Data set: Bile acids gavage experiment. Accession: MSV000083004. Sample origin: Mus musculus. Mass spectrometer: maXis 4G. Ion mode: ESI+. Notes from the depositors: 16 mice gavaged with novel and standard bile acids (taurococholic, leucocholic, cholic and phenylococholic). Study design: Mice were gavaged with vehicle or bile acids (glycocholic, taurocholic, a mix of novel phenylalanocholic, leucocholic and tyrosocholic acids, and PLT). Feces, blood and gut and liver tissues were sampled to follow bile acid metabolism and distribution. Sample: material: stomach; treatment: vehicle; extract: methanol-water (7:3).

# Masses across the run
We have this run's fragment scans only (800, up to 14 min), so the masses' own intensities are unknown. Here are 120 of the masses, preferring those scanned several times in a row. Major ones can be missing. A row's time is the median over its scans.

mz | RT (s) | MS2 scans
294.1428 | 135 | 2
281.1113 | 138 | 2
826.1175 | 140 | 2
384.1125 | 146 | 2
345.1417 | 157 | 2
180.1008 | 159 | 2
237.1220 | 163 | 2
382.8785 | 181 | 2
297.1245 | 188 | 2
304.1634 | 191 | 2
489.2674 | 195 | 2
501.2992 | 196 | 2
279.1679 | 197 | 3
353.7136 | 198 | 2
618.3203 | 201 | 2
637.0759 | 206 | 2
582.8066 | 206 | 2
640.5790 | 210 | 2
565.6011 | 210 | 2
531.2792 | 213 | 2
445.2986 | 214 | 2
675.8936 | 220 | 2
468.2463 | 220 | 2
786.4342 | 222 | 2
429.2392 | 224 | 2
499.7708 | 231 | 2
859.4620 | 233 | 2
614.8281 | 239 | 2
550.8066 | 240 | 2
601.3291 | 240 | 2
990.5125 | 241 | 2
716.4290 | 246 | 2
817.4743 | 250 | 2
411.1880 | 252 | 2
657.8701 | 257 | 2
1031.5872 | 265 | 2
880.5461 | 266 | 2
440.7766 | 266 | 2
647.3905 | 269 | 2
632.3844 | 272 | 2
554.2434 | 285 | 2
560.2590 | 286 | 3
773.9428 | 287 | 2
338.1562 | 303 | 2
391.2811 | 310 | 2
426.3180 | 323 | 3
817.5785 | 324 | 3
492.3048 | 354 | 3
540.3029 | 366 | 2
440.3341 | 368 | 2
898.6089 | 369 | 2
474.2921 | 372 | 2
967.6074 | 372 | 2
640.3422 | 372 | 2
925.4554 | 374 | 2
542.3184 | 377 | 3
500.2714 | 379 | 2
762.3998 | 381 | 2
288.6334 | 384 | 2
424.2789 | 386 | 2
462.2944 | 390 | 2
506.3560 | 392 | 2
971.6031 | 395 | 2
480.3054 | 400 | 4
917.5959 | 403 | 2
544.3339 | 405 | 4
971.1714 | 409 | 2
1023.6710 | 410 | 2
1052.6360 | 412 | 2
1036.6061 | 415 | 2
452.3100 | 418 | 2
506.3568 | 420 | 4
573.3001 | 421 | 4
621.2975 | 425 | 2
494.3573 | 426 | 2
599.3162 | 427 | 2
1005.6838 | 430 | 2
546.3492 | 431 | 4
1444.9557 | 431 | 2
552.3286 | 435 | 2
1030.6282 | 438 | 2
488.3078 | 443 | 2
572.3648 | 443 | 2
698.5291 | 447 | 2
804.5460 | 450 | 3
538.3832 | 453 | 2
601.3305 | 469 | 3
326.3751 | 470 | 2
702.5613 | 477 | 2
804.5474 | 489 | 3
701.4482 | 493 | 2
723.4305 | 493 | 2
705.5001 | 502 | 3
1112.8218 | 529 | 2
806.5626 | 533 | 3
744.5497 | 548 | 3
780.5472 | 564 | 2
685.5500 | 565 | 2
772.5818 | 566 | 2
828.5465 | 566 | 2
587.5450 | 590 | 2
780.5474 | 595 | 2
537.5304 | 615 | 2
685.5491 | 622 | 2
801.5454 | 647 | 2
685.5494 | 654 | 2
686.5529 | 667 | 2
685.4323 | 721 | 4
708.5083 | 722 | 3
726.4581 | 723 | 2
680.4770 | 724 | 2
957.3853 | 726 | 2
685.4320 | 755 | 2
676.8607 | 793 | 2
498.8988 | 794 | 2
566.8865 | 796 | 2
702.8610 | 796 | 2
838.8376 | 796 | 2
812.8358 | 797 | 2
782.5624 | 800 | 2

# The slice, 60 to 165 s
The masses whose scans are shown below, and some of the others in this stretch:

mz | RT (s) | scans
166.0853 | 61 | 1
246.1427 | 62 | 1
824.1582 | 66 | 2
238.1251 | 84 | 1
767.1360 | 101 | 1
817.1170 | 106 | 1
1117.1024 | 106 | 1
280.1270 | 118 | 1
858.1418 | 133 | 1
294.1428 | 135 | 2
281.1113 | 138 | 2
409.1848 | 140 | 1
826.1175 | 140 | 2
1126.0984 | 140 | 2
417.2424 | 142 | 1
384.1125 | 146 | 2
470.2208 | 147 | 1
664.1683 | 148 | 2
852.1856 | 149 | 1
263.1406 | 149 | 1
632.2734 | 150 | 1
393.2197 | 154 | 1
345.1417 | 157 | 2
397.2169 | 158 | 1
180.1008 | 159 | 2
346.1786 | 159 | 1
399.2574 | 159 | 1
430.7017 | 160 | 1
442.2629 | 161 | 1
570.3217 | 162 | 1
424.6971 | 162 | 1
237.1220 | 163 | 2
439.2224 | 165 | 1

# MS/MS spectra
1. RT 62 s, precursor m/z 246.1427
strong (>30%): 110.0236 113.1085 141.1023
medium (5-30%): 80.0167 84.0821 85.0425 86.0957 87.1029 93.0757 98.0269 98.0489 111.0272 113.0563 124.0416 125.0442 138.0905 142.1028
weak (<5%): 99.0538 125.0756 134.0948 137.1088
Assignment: Ion C10H20N3O4+, likely [M+H]+ of C10H19N3O4; structure open. Likely class: Carboxylic acids and derivatives.
Peak assignments:
  m/z 141.1023 C7H13N2O+
  m/z 137.1088 C8H13N2+
  m/z 113.1085 C6H13N2+
  m/z 110.0236 C5H4NO2+
  m/z 86.0957 C5H12N+
  m/z 84.0821 C5H10N+
Possible structures for C10H19N3O4 [M+H]+ (probability):
  Asn-Leu, CC(C)CC(NC(=O)C(N)CC(N)=O)C(=O)O, p=31%
  something else, p=69%

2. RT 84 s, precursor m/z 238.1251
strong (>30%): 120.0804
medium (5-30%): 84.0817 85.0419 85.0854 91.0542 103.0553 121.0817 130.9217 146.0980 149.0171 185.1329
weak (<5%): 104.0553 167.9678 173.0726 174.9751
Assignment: Ion formula probably C12H17N2O3+. The selected precursor is its M+1 isotope peak.

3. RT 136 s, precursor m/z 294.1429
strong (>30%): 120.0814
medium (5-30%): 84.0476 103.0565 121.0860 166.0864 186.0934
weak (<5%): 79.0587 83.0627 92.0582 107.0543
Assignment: Ion C14H20N3O4+, likely [M+H]+ of C14H19N3O4; structure open. Likely class: Carboxylic acids and derivatives.
Peak assignments:
  m/z 166.0864 C9H12NO2+
  m/z 120.0814 C8H10N+
Possible structures for C14H19N3O4 [M+H]+ (probability):
  Gln-Phe, NC(=O)CCC(N)C(=O)NC(Cc1ccccc1)C(=O)O, p=47%
  something else, p=53%

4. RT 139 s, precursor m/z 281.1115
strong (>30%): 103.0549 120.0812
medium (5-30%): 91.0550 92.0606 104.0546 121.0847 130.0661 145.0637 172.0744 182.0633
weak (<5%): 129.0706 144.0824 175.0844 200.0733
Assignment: Formula C13H16N2O5, ion [M+H]+. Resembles Asp-Phe (NC(CC(=O)O)C(O)=NC(Cc1ccccc1)C(=O)O) but not peak for peak; possibly an isomer. (Organic acids and derivatives > Carboxylic acids and derivatives).
Peak assignments:
  m/z 130.0661 C9H8N+
  m/z 129.0706 C10H9+
  m/z 120.0812 C8H10N+
  m/z 103.0549 C8H7+
  m/z 91.0550 C7H7+

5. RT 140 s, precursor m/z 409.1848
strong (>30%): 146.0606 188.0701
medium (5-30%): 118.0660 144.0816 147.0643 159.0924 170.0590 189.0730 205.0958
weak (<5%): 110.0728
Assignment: The ion is C22H25N4O4+. Likely class: Indoles and derivatives.
Peak assignments:
  m/z 159.0924 C10H11N2+
  m/z 146.0606 C9H8NO+
  m/z 144.0816 C10H10N+
  m/z 118.0660 C8H8N+

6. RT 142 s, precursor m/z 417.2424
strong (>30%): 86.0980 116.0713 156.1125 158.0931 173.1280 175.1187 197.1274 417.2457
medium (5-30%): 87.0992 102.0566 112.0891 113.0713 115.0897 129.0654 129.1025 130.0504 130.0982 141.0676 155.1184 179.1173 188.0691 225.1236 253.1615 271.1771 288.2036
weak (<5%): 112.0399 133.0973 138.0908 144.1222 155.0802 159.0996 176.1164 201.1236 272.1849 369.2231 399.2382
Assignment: Ion C17H33N6O6+, likely [M+H]+ of C17H32N6O6; structure open. Likely class: Polypeptides.
Peak assignments:
  m/z 417.2457 C17H33N6O6+ precursor
  m/z 399.2382 C17H31N6O5+ (loss of H2O)
  m/z 288.2036 C12H26N5O3+
  m/z 271.1771 C12H23N4O3+
  m/z 253.1615 C7H21N6O4+
  m/z 225.1236 C11H17N2O3+
  m/z 197.1274 C8H15N5O+•
  m/z 175.1187 C6H15N4O2+
  m/z 173.1280 C8H17N2O2+
  m/z 158.0931 C6H12N3O2+
  m/z 155.1184 C8H15N2O+
  m/z 133.0973 C5H13N2O2+
  m/z 130.0982 C5H12N3O+
  m/z 130.0504 C5H8NO3+
  m/z 129.1025 C6H13N2O+
  m/z 129.0654 C5H9N2O2+
  m/z 116.0713 C5H10NO2+
  m/z 113.0713 C5H9N2O+

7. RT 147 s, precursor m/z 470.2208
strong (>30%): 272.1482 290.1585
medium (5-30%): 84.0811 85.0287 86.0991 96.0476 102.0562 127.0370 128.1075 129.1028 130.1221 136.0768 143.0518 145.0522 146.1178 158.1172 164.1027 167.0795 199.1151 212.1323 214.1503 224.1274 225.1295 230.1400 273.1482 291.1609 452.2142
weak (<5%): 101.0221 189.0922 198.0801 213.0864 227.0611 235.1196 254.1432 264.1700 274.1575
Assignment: Ion C19H36NO12+, likely [M+H]+ of C19H35NO12; structure open.
Peak assignments:
  m/z 452.2142 C19H34NO11+ (loss of H2O)
  m/z 273.1482 C17H21O3+
  m/z 272.1482 C13H22NO5+
  m/z 235.1196 C10H19O6+
  m/z 230.1400 C11H20NO4+
  m/z 224.1274 C12H18NO3+
  m/z 189.0922 C12H13O2+
  m/z 158.1172 C8H16NO2+
  m/z 146.1178 C7H16NO2+
  m/z 136.0768 C8H10NO+
  m/z 130.1221 C7H16NO+
  m/z 128.1075 C7H14NO+
  m/z 102.0562 C4H8NO2+
  m/z 85.0287 C4H5O2+
  m/z 84.0811 C5H10N+

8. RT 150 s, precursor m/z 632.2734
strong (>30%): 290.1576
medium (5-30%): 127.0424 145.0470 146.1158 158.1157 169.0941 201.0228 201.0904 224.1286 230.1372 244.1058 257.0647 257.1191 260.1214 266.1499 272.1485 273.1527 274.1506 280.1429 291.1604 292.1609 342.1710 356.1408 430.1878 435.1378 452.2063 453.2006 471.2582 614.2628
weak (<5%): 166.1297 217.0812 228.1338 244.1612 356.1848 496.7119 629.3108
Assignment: Level 4: C28H35F2N9O6 | [M+H]+.
Peak assignments:
  m/z 614.2628 C28H34F2N9O5+ (loss of H2O)
  m/z 244.1612 C12H20F2N3+
  m/z 201.0228 C6H3F2N4O2+

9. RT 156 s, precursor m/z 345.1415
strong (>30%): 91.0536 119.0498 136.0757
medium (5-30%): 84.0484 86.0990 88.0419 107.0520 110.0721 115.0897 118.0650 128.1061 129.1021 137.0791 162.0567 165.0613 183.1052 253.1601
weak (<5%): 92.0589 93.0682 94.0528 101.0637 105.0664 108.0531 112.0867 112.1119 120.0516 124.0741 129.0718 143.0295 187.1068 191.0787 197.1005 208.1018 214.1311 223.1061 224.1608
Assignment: Ion C18H21N2O5+, likely [M+H]+ of C18H20N2O5; structure open. Likely class: Carboxylic acids and derivatives.
Peak assignments:
  m/z 136.0757 C8H10NO+
  m/z 129.1021 C6H13N2O+
  m/z 119.0498 C8H7O+
  m/z 118.0650 C8H8N+
  m/z 112.1119 C7H14N+
  m/z 105.0664 C3H9N2O2+
  m/z 91.0536 C7H7+
Possible structures for C18H20N2O5 [M+H]+ (probability):
  Tyr-Tyr, NC(Cc1ccc(O)cc1)C(=O)NC(Cc1ccc(O)cc1)C(=O)O, p=10%
  something else, p=90%

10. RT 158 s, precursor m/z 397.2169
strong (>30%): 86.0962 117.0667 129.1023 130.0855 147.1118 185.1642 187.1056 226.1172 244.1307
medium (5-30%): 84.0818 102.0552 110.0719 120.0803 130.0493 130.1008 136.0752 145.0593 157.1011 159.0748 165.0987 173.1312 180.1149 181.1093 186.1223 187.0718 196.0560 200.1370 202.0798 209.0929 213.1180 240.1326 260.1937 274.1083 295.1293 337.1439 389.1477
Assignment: Fragments with one fitting formula: 157.1011 C12H13+, 102.0552 C4H8NO2+, 86.0962 C5H12N+, 84.0818 C5H10N+. No formula scored well. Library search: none.

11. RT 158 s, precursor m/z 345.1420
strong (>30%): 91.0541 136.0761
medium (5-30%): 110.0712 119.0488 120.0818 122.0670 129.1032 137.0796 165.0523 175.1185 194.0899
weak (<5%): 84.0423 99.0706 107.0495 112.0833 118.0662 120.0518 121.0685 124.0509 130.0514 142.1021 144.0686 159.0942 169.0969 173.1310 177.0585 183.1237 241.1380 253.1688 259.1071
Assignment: Likely Tyr-Tyr, NC(Cc1ccc(O)cc1)C(=O)NC(Cc1ccc(O)cc1)C(=O)O or a close isomer (C18H20N2O5, [M+H]+). Likely class: Carboxylic acids and derivatives.
Peak assignments:
  m/z 136.0761 C8H10NO+
  m/z 129.1032 C6H13N2O+
  m/z 120.0818 C8H10N+
  m/z 119.0488 C8H7O+
  m/z 118.0662 C8H8N+
  m/z 107.0495 C7H7O+
  m/z 91.0541 C7H7+

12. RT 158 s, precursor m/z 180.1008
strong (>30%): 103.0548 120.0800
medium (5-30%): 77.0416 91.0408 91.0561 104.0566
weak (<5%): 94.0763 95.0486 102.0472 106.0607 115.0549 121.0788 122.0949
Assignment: Ion formula probably C10H14NO2+. May be an in-source fragment.
Peak assignments:
  m/z 115.0549 C9H7+
  m/z 103.0548 C8H7+ (loss of C2H7NO2)

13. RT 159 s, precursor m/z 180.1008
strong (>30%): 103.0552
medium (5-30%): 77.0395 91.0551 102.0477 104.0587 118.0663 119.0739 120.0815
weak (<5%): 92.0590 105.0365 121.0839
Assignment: Ion C10H14NO2+, likely [M+H]+ of C10H13NO2; structure open.
Peak assignments:
  m/z 120.0815 C8H10N+ (loss of C2H4O2)
  m/z 118.0663 C8H8N+ (loss of C2H6O2)
  m/z 103.0552 C8H7+ (loss of C2H7NO2)
  m/z 91.0551 C7H7+ (loss of C3H7NO2)
  m/z 77.0395 C6H5+
Possible structures for C10H13NO2 [M+H]+ (probability):
  Methyl l-phenylalaninate, COC(=O)C(N)Cc1ccccc1, p=23%
  N-(2-hydroxy-2-phenylethyl)acetamide, CC(=O)NCC(O)c1ccccc1, p=3%
  something else, p=74%

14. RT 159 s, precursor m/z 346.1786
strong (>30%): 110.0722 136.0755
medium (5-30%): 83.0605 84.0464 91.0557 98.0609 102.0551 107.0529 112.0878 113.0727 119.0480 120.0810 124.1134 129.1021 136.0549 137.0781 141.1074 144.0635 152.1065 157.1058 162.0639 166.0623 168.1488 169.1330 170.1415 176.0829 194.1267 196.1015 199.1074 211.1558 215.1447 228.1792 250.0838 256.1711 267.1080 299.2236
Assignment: Fragments with one fitting formula: 124.1134 C8H14N+, 120.0810 C8H10N+, 102.0551 C4H8NO2+, 98.0609 C5H8NO+, 83.0605 C4H7N2+. No formula scored well. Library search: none.

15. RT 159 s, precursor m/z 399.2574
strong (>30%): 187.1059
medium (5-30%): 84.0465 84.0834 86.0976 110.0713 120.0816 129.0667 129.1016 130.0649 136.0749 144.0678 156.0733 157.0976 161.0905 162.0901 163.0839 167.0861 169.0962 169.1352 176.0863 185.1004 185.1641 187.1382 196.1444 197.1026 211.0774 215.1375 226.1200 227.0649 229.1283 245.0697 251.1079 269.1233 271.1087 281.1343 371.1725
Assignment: Fragments with one fitting formula: 130.0649 C9H8N+, 120.0816 C8H10N+, 86.0976 C5H12N+. No formula scored well. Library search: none.

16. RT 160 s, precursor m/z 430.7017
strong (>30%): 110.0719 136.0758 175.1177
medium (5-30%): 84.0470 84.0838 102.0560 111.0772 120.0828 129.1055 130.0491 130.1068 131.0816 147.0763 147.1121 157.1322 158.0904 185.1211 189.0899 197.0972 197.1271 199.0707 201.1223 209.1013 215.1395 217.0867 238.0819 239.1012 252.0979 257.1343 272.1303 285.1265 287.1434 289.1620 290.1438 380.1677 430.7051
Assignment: Fragments with one fitting formula: 147.0763 C5H11N2O3+, 131.0816 C5H11N2O2+, 102.0560 C4H8NO2+. No formula scored well. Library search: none.

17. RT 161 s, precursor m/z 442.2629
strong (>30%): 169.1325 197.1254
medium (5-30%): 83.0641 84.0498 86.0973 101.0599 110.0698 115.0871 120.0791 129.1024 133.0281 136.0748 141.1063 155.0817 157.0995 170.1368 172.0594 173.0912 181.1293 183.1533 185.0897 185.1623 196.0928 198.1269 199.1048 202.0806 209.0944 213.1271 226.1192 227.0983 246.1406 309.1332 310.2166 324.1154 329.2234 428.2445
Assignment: Ion formula probably C20H36N5O6+.
Peak assignments:
  m/z 309.1332 C16H21O6+
  m/z 227.0983 C5H15N4O6+
  m/z 226.1192 C10H16N3O3+
  m/z 213.1271 C15H17O+
  m/z 199.1048 C4H15N4O5+
  m/z 197.1254 C5H17N4O4+
  m/z 196.0928 C5H14N3O5+
  m/z 181.1293 C5H17N4O3+
  m/z 155.0817 C7H11N2O2+
  m/z 136.0748 C6H8N4+•
  m/z 133.0281 C8H5O2+
  m/z 129.1024 C6H13N2O+
  m/z 115.0871 C5H11N2O+
  m/z 101.0599 C5H9O2+
  m/z 86.0973 C5H12N+

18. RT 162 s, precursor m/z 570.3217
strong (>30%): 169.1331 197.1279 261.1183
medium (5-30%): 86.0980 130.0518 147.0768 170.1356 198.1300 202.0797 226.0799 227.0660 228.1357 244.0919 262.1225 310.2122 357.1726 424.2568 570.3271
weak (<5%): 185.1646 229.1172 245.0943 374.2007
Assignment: Ion C25H44N7O8+, likely [M+H]+ of C25H43N7O8; structure open.
Peak assignments:
  m/z 570.3271 C25H44N7O8+ precursor
  m/z 424.2568 C20H34N5O5+
  m/z 357.1726 C10H25N6O8+
  m/z 310.2122 C16H28N3O3+
  m/z 228.1357 C10H18N3O3+
  m/z 227.0660 C9H11N2O5+
  m/z 185.1646 C10H21N2O+
  m/z 169.1331 C9H17N2O+
  m/z 147.0768 C5H11N2O3+

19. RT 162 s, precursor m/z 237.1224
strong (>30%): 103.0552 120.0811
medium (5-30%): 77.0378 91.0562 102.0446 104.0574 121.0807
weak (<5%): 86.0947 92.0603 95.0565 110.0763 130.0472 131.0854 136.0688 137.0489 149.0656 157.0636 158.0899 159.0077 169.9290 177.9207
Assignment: Ion C12H17N2O3+, likely [M+H]+ of C12H16N2O3; structure open. Likely class: Carboxylic acids and derivatives.
Peak assignments:
  m/z 131.0854 C10H11+
  m/z 120.0811 C8H10N+
  m/z 103.0552 C8H7+
  m/z 77.0378 C6H5+

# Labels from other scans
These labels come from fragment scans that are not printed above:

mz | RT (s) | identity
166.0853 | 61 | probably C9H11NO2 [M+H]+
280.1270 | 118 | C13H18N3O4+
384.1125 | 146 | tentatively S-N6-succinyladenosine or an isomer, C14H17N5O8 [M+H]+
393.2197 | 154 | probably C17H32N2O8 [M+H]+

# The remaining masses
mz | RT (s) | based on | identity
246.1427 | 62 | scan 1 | probably C10H19N3O4 [M+H]+
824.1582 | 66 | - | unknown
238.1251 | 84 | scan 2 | perhaps an isotope peak of C12H17N2O3+
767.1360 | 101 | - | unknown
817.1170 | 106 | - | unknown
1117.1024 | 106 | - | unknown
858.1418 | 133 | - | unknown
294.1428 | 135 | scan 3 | probably C14H19N3O4 [M+H]+
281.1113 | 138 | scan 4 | tentatively Asp-Phe or an isomer, C13H16N2O5 [M+H]+
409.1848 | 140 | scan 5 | C22H25N4O4+
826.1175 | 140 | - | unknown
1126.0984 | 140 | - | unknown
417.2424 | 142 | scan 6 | probably C17H32N6O6 [M+H]+
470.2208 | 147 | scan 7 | probably C19H35NO12 [M+H]+
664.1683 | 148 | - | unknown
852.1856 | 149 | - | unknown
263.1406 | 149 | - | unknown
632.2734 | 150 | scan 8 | probably C28H35F2N9O6 [M+H]+
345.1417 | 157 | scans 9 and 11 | likely Tyr-Tyr or an isomer, C18H20N2O5 [M+H]+
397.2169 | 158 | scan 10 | unknown
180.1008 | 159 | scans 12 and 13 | probably C10H13NO2 [M+H]+
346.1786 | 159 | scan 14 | unknown
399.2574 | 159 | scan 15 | unknown
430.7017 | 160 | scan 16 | unknown
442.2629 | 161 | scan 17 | tentatively C20H36N5O6+
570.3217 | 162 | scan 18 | probably C25H43N7O8 [M+H]+
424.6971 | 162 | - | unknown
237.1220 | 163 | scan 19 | probably C12H16N2O3 [M+H]+
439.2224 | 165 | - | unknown